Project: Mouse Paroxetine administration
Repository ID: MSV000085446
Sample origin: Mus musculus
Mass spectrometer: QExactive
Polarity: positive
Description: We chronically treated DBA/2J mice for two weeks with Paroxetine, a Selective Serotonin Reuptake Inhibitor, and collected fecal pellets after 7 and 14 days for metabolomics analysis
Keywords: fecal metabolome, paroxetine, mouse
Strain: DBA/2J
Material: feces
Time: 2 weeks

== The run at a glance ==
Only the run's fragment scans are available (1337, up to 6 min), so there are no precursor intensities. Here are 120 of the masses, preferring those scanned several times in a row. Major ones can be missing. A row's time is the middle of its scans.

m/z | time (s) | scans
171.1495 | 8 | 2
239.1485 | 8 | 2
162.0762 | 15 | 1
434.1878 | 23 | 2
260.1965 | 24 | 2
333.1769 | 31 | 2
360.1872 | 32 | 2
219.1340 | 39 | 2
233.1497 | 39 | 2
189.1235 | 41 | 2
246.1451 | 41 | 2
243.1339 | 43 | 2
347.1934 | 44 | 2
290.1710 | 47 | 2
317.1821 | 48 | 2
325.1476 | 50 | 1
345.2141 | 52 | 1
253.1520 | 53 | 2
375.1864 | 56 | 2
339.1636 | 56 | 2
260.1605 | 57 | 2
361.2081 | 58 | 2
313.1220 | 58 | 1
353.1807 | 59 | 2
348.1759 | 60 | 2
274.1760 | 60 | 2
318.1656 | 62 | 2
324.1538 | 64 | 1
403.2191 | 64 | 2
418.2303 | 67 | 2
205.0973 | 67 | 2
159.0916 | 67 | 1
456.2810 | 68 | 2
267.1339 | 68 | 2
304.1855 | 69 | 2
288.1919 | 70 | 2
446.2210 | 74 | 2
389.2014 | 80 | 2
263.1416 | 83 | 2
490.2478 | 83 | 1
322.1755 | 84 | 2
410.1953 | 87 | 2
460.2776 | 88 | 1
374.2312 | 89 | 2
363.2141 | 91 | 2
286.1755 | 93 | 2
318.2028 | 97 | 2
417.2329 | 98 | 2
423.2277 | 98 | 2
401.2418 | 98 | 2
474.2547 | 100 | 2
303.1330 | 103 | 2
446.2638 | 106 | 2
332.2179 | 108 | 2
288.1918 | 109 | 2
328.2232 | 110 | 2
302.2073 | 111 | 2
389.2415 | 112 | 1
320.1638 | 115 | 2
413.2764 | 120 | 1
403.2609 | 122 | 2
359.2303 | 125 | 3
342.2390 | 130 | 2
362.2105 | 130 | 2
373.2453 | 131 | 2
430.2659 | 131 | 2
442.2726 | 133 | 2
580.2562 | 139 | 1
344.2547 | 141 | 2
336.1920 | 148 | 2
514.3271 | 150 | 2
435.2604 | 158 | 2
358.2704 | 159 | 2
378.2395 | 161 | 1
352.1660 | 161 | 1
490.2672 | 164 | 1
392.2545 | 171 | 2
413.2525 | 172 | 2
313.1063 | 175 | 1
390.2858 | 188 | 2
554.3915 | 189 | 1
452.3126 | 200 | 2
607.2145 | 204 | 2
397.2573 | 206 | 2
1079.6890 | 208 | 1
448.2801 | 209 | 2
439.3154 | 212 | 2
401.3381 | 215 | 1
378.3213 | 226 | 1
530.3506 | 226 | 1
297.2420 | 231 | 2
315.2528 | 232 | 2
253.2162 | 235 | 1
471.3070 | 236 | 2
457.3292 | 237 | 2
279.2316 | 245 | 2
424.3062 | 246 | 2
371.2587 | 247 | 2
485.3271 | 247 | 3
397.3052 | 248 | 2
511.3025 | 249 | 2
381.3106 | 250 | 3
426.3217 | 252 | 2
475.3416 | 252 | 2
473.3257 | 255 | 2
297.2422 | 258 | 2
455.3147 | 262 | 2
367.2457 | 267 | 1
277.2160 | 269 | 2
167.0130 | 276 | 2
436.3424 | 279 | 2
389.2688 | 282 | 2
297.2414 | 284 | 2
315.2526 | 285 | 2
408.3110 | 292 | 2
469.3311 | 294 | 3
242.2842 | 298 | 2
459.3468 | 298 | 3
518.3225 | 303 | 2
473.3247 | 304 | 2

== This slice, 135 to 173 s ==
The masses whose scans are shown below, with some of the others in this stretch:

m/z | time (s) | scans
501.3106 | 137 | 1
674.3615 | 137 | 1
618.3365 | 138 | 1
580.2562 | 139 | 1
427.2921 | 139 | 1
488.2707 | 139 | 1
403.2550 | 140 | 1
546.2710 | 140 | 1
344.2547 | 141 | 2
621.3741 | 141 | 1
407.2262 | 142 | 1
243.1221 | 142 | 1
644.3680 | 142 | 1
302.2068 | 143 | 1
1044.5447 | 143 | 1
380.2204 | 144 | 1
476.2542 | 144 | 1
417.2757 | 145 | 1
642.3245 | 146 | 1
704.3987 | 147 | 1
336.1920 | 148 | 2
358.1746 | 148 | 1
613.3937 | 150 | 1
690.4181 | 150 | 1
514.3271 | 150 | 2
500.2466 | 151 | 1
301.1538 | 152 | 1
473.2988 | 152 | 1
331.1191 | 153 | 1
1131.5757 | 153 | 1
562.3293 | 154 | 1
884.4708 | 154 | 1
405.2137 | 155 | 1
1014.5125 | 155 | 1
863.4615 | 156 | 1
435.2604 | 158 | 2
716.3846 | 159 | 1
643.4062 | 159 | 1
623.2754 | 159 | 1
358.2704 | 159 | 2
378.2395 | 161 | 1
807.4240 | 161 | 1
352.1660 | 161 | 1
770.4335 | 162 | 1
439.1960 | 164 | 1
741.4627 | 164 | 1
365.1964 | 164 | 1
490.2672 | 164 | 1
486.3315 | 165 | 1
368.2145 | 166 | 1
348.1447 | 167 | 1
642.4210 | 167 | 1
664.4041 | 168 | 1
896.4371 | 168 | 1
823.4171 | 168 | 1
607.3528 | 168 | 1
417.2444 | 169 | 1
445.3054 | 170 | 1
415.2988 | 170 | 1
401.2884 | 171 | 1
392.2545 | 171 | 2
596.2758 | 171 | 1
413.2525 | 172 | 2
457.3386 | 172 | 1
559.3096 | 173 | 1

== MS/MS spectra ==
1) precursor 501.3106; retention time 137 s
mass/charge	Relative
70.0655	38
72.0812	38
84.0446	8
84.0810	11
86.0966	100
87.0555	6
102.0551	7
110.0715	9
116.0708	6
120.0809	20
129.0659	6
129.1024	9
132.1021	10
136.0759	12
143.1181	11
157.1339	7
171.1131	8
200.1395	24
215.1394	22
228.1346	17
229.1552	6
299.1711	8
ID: Small ions: 86.0966 C5H12N+, 84.0810 C5H10N+, 84.0446 C4H6NO+, 72.0812 C4H10N+, 70.0655 C4H8N+. Possible markers: 86.0966 (leucine or isoleucine immonium), 70.0655 (proline immonium).

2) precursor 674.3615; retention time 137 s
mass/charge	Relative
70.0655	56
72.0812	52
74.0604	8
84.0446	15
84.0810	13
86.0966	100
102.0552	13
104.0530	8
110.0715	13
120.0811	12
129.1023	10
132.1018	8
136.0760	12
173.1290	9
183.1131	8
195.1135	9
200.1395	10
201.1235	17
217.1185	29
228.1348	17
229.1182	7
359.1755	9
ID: Small ions: 86.0966 C5H12N+, 84.0810 C5H10N+, 84.0446 C4H6NO+, 72.0812 C4H10N+, 70.0655 C4H8N+. Possible markers: 86.0966 (leucine or isoleucine immonium), 70.0655 (proline immonium).

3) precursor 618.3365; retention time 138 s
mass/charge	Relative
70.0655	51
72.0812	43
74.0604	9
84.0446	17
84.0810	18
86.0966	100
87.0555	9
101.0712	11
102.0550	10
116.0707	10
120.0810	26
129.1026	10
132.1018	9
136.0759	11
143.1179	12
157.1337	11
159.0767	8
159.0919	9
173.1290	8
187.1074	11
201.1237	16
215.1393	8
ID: Small ions: 86.0966 C5H12N+, 84.0810 C5H10N+, 84.0446 C4H6NO+, 72.0812 C4H10N+, 70.0655 C4H8N+. Possible markers: 86.0966 (leucine or isoleucine immonium), 84.0810 (lysine or pipecolate immonium), 84.0446 (glutamate or glutamine fragment).

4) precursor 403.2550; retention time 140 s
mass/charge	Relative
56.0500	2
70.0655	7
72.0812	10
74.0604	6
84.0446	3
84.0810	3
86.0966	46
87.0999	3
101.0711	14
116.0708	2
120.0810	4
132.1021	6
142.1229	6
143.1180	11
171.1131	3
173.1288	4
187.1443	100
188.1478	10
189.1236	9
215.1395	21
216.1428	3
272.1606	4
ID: Best ion formula, uncertain: C18H35N4O6+. (p = 0.59)

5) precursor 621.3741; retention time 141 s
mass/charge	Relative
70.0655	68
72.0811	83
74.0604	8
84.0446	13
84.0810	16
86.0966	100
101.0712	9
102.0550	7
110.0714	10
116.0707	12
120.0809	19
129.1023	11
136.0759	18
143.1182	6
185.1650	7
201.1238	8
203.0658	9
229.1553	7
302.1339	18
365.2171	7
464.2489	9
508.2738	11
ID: Small ions: 86.0966 C5H12N+, 84.0810 C5H10N+, 84.0446 C4H6NO+, 72.0811 C4H10N+, 70.0655 C4H8N+. Possible markers: 86.0966 (leucine or isoleucine immonium), 84.0810 (lysine or pipecolate immonium), 70.0655 (proline immonium).

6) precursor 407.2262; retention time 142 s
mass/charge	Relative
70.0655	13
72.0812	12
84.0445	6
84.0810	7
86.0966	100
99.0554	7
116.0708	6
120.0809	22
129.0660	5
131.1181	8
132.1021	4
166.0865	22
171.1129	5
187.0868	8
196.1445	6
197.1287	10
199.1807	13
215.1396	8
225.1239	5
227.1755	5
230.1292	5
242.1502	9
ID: [M+H]+ of C20H30N4O5; a weak lead is Leu-Gln-Phe, CC(C)CC(N)C(=O)NC(CCC(N)=O)C(=O)NC(Cc1ccccc1)C(=O)O or something close to it. (p = 0.52)

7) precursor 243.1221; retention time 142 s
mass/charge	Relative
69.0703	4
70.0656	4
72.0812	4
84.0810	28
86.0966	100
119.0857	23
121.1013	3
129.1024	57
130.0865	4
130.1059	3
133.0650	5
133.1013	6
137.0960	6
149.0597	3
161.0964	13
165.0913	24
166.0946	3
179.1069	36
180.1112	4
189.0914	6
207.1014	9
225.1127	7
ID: Losses from the precursor: CH2O2 + H2O to 179.1069. Small ions: 133.1013 C10H13+, 119.0857 C9H11+, 86.0966 C5H12N+, 84.0810 C5H10N+. Possible markers: 86.0966 (leucine or isoleucine immonium), 84.0810 (lysine or pipecolate immonium).

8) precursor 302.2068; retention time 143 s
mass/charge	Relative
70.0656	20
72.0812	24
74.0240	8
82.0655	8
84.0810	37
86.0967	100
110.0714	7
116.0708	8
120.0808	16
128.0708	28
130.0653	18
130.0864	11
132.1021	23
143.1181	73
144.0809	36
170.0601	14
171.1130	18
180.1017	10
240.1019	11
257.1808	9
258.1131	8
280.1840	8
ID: Best ion formula, uncertain: C14H28N3O4+. (p = 0.55).
Structure candidates for C14H27N3O4 [M+H]+, most likely first:
  Gly-Ile-Ile, CCC(C)C(NC(=O)C(NC(=O)CN)C(C)CC)C(=O)O, p=10%
  Gly-Ile-Leu, CCC(C)C(NC(=O)CN)C(=O)NC(CC(C)C)C(=O)O, p=6%
  Ile-Gly-Ile, CCC(C)C(N)C(=O)NCC(=O)NC(C(=O)O)C(C)CC, p=5%
  Gly-Leu-Ile, CCC(C)C(NC(=O)C(CC(C)C)NC(=O)CN)C(=O)O, p=4%
  Ala-Val-Ile, CCC(C)C(NC(=O)C(NC(=O)C(C)N)C(C)C)C(=O)O, p=4%
  other, p=71%

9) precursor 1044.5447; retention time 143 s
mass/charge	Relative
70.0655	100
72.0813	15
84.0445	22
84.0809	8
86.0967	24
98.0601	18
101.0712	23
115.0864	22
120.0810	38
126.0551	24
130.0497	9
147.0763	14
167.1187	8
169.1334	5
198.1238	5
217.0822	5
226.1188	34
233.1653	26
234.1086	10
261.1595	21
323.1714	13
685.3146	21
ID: Small ions: 115.0864 C5H11N2O+, 101.0712 C4H9N2O+, 86.0967 C5H12N+, 84.0445 C4H6NO+, 70.0655 C4H8N+. Possible markers: 86.0967 (leucine or isoleucine immonium), 84.0445 (glutamate or glutamine fragment), 70.0655 (proline immonium).

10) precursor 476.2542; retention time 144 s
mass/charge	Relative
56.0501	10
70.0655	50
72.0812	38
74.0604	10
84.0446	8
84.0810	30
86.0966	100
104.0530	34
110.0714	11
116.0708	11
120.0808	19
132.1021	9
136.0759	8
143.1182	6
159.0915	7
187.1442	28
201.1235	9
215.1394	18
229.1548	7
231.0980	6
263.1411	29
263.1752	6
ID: Best ion formula, uncertain: C20H38N5O6S+. (p = 0.55)

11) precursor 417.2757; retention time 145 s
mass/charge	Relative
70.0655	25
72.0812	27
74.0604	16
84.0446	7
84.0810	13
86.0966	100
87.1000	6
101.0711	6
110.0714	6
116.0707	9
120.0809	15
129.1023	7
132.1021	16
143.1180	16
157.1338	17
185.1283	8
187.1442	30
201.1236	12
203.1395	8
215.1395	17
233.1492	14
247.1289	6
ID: Small ions: 86.0966 C5H12N+, 84.0810 C5H10N+, 74.0604 C3H8NO+, 72.0812 C4H10N+, 70.0655 C4H8N+. Possible markers: 86.0966 (leucine or isoleucine immonium), 70.0655 (proline immonium). Tentative formulas, best first: C24H37N2O4+ 0.27.

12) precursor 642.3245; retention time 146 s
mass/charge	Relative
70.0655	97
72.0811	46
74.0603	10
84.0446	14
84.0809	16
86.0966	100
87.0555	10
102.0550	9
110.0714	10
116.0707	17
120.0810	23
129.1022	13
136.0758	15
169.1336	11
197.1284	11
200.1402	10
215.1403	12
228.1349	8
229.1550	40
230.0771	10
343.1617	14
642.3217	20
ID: Small ions: 116.0707 C5H10NO2+, 86.0966 C5H12N+, 84.0809 C5H10N+, 72.0811 C4H10N+, 70.0655 C4H8N+. Possible markers: 86.0966 (leucine or isoleucine immonium), 84.0809 (lysine or pipecolate immonium), 70.0655 (proline immonium).

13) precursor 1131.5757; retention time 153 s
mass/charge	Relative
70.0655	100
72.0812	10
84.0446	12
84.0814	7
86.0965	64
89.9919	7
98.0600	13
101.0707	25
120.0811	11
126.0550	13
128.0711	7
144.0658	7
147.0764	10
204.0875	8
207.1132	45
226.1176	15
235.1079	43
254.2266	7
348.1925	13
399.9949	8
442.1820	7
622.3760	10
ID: Small ions: 147.0764 C5H11N2O3+, 101.0707 C4H9N2O+, 86.0965 C5H12N+, 84.0446 C4H6NO+, 70.0655 C4H8N+. Possible markers: 86.0965 (leucine or isoleucine immonium), 70.0655 (proline immonium).

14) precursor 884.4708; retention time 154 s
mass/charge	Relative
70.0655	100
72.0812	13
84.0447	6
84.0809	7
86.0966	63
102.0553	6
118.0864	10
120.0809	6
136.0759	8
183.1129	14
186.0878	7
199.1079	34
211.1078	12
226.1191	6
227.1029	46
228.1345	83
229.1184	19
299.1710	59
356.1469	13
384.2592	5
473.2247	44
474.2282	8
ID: C39H66N9O14+; most likely C39H65N9O14 as [M+H]+. No structure assigned. (p = 0.74)

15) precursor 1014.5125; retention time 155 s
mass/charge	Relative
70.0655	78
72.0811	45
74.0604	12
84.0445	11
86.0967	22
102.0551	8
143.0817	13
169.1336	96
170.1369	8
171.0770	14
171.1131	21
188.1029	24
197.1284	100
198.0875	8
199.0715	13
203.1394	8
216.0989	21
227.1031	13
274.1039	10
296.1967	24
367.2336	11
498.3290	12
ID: Small ions: 86.0967 C5H12N+, 84.0445 C4H6NO+, 74.0604 C3H8NO+, 72.0811 C4H10N+, 70.0655 C4H8N+. Possible markers: 86.0967 (leucine or isoleucine immonium), 70.0655 (proline immonium).

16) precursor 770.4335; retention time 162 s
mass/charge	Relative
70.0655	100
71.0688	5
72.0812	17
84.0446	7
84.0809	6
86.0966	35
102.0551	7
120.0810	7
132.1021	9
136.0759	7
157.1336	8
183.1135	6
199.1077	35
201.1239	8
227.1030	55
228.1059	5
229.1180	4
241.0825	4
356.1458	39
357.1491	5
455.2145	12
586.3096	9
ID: Small ions: 102.0551 C4H8NO2+, 86.0966 C5H12N+, 84.0446 C4H6NO+, 72.0812 C4H10N+, 70.0655 C4H8N+. Possible markers: 86.0966 (leucine or isoleucine immonium), 70.0655 (proline immonium).

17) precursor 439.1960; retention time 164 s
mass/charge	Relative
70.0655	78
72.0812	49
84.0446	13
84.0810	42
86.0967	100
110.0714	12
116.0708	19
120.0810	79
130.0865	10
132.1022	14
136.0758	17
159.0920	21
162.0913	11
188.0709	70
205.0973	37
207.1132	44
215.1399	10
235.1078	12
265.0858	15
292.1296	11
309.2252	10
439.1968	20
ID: [M+H]+ of C23H26N4O5; a weak lead is NC(Cc1ccccc1)C(=O)NC(CO)C(=O)NC(Cc1c[nH]c2ccccc12)C(=O)O or something close to it. (p = 0.52).
Structure candidates for C23H26N4O5 [M+H]+, most likely first:
  NC(CO)C(=O)NC(Cc1ccccc1)C(=O)NC(Cc1c[nH]c2ccccc12)C(=O)O, p=11%
  NC(Cc1ccccc1)C(=O)NC(CO)C(=O)NC(Cc1c[nH]c2ccccc12)C(=O)O, p=11%
  other, p=78%

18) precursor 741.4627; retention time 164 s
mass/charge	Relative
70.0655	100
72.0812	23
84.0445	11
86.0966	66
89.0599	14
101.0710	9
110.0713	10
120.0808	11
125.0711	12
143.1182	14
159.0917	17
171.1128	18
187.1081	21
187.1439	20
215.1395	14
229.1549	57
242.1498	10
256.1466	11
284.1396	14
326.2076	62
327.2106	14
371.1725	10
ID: Small ions: 159.0917 C10H11N2+, 89.0599 C4H9O2+, 86.0966 C5H12N+, 72.0812 C4H10N+, 70.0655 C4H8N+. Possible markers: 159.0917 (tryptophan immonium), 86.0966 (leucine or isoleucine immonium), 70.0655 (proline immonium).

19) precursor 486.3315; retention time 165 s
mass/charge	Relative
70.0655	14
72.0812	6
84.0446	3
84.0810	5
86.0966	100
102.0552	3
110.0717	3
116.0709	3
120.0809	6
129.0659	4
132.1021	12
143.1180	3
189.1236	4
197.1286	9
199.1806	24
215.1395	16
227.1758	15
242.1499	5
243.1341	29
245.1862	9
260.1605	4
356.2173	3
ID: C23H44N5O6+; most likely C23H43N5O6 as [M+H]+. No structure assigned. (p = 0.89)

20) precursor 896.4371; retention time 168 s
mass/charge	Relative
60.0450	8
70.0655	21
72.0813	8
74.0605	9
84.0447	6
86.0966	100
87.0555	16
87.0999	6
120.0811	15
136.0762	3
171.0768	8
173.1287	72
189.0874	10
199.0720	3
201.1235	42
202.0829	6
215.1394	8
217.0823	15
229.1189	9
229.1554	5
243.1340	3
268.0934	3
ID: Best ion formula, uncertain: C39H62N9O15+. (p = 0.66)

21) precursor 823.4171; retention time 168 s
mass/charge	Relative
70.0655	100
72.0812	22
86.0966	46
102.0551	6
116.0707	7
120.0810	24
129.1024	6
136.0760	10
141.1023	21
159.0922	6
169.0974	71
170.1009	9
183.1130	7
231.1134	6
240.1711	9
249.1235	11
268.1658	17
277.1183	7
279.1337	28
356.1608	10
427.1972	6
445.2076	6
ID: Small ions: 116.0707 C5H10NO2+, 102.0551 C4H8NO2+, 86.0966 C5H12N+, 72.0812 C4H10N+, 70.0655 C4H8N+. Possible markers: 86.0966 (leucine or isoleucine immonium), 70.0655 (proline immonium).

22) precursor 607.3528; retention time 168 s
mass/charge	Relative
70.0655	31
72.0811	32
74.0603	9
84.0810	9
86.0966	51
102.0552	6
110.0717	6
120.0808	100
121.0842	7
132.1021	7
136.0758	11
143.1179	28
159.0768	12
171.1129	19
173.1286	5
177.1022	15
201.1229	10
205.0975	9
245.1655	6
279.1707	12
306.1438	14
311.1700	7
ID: Small ions: 86.0966 C5H12N+, 84.0810 C5H10N+, 74.0603 C3H8NO+, 72.0811 C4H10N+, 70.0655 C4H8N+. Possible markers: 86.0966 (leucine or isoleucine immonium), 70.0655 (proline immonium).

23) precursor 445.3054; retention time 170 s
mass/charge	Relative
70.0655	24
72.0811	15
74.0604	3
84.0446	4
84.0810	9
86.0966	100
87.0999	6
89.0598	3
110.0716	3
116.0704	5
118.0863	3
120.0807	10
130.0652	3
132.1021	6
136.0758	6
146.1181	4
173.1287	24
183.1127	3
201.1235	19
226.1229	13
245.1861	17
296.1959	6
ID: C21H41N4O6+; most likely C21H40N4O6 as [M+H]+. No structure assigned. A better scan would help confirm this. (p = 0.75)

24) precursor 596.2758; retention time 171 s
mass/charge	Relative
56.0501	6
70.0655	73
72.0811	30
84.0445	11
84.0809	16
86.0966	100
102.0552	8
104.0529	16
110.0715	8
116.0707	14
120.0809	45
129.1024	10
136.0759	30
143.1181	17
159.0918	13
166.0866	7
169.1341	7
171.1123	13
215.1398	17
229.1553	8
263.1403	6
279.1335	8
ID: The ion is C27H42N5O8S+. (p = 0.95) Class: Polypeptides. A better scan would help confirm this.

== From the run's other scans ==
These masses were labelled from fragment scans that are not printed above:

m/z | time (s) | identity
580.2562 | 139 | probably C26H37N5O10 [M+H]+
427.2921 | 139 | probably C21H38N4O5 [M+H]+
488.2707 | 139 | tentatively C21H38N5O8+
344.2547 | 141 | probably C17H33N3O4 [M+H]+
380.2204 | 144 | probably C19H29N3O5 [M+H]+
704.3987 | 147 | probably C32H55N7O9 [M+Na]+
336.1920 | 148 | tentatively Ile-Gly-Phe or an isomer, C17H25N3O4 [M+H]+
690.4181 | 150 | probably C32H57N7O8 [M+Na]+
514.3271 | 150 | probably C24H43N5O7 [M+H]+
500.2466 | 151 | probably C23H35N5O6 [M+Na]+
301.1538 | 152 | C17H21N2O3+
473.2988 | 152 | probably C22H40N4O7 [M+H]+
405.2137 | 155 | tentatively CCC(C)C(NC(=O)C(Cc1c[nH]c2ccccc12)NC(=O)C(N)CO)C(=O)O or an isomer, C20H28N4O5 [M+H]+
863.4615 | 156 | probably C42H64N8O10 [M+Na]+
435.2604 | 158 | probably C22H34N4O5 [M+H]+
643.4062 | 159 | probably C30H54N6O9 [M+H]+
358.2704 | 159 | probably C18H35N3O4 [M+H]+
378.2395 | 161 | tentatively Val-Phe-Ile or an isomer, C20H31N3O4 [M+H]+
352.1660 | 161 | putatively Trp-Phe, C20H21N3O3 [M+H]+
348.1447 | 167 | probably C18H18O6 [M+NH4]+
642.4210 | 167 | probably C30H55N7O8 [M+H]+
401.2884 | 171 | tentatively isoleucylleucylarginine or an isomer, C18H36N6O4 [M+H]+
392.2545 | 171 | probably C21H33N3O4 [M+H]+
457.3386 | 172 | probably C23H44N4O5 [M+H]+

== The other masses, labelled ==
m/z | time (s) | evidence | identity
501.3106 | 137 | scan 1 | no label
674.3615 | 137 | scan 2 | no label
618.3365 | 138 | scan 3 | no label
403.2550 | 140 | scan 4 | tentatively C18H35N4O6+
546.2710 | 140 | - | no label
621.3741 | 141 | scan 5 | no label
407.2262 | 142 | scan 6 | tentatively Leu-Gln-Phe or an isomer, C20H30N4O5 [M+H]+
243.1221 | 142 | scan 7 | no label
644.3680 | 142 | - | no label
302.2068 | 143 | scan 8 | tentatively C14H28N3O4+
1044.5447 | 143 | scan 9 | no label
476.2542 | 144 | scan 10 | tentatively C20H38N5O6S+
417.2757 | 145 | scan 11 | no label
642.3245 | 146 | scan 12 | no label
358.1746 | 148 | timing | probably [M+Na]+ of the molecule that gives 336.1920 (tentatively Ile-Gly-Phe or an isomer)
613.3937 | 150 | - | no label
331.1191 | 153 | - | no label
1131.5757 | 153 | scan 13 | no label
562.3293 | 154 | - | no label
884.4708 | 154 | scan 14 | probably C39H65N9O14 [M+H]+
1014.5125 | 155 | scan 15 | no label
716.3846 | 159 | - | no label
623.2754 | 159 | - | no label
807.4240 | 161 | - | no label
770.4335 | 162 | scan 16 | no label
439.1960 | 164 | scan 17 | tentatively NC(Cc1ccccc1)C(=O)NC(CO)C(=O)NC(Cc1c[nH]c2ccccc12)C(=O)O or an isomer, C23H26N4O5 [M+H]+
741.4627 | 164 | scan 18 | no label
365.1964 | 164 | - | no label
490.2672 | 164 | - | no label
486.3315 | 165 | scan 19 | probably C23H43N5O6 [M+H]+
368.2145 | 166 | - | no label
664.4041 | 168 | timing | probably [M+Na]+ of the molecule that gives 642.4210 (C30H55N7O8)
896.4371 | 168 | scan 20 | tentatively C39H62N9O15+
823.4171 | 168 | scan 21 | no label
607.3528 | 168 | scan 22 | no label
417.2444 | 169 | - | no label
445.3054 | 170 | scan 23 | probably C21H40N4O6 [M+H]+
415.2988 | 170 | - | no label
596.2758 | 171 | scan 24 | probably C27H42N5O8S+
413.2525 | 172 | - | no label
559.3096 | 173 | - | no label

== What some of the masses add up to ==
- At 148 s, 2 masses probably come from one molecule, tentatively Ile-Gly-Phe or an isomer (C17H25N3O4): 336.1920 [M+H]+ and 358.1746 [M+Na]+.
- At 167 s, 2 masses probably come from one molecule, C30H55N7O8: 642.4210 [M+H]+ and 664.4041 [M+Na]+.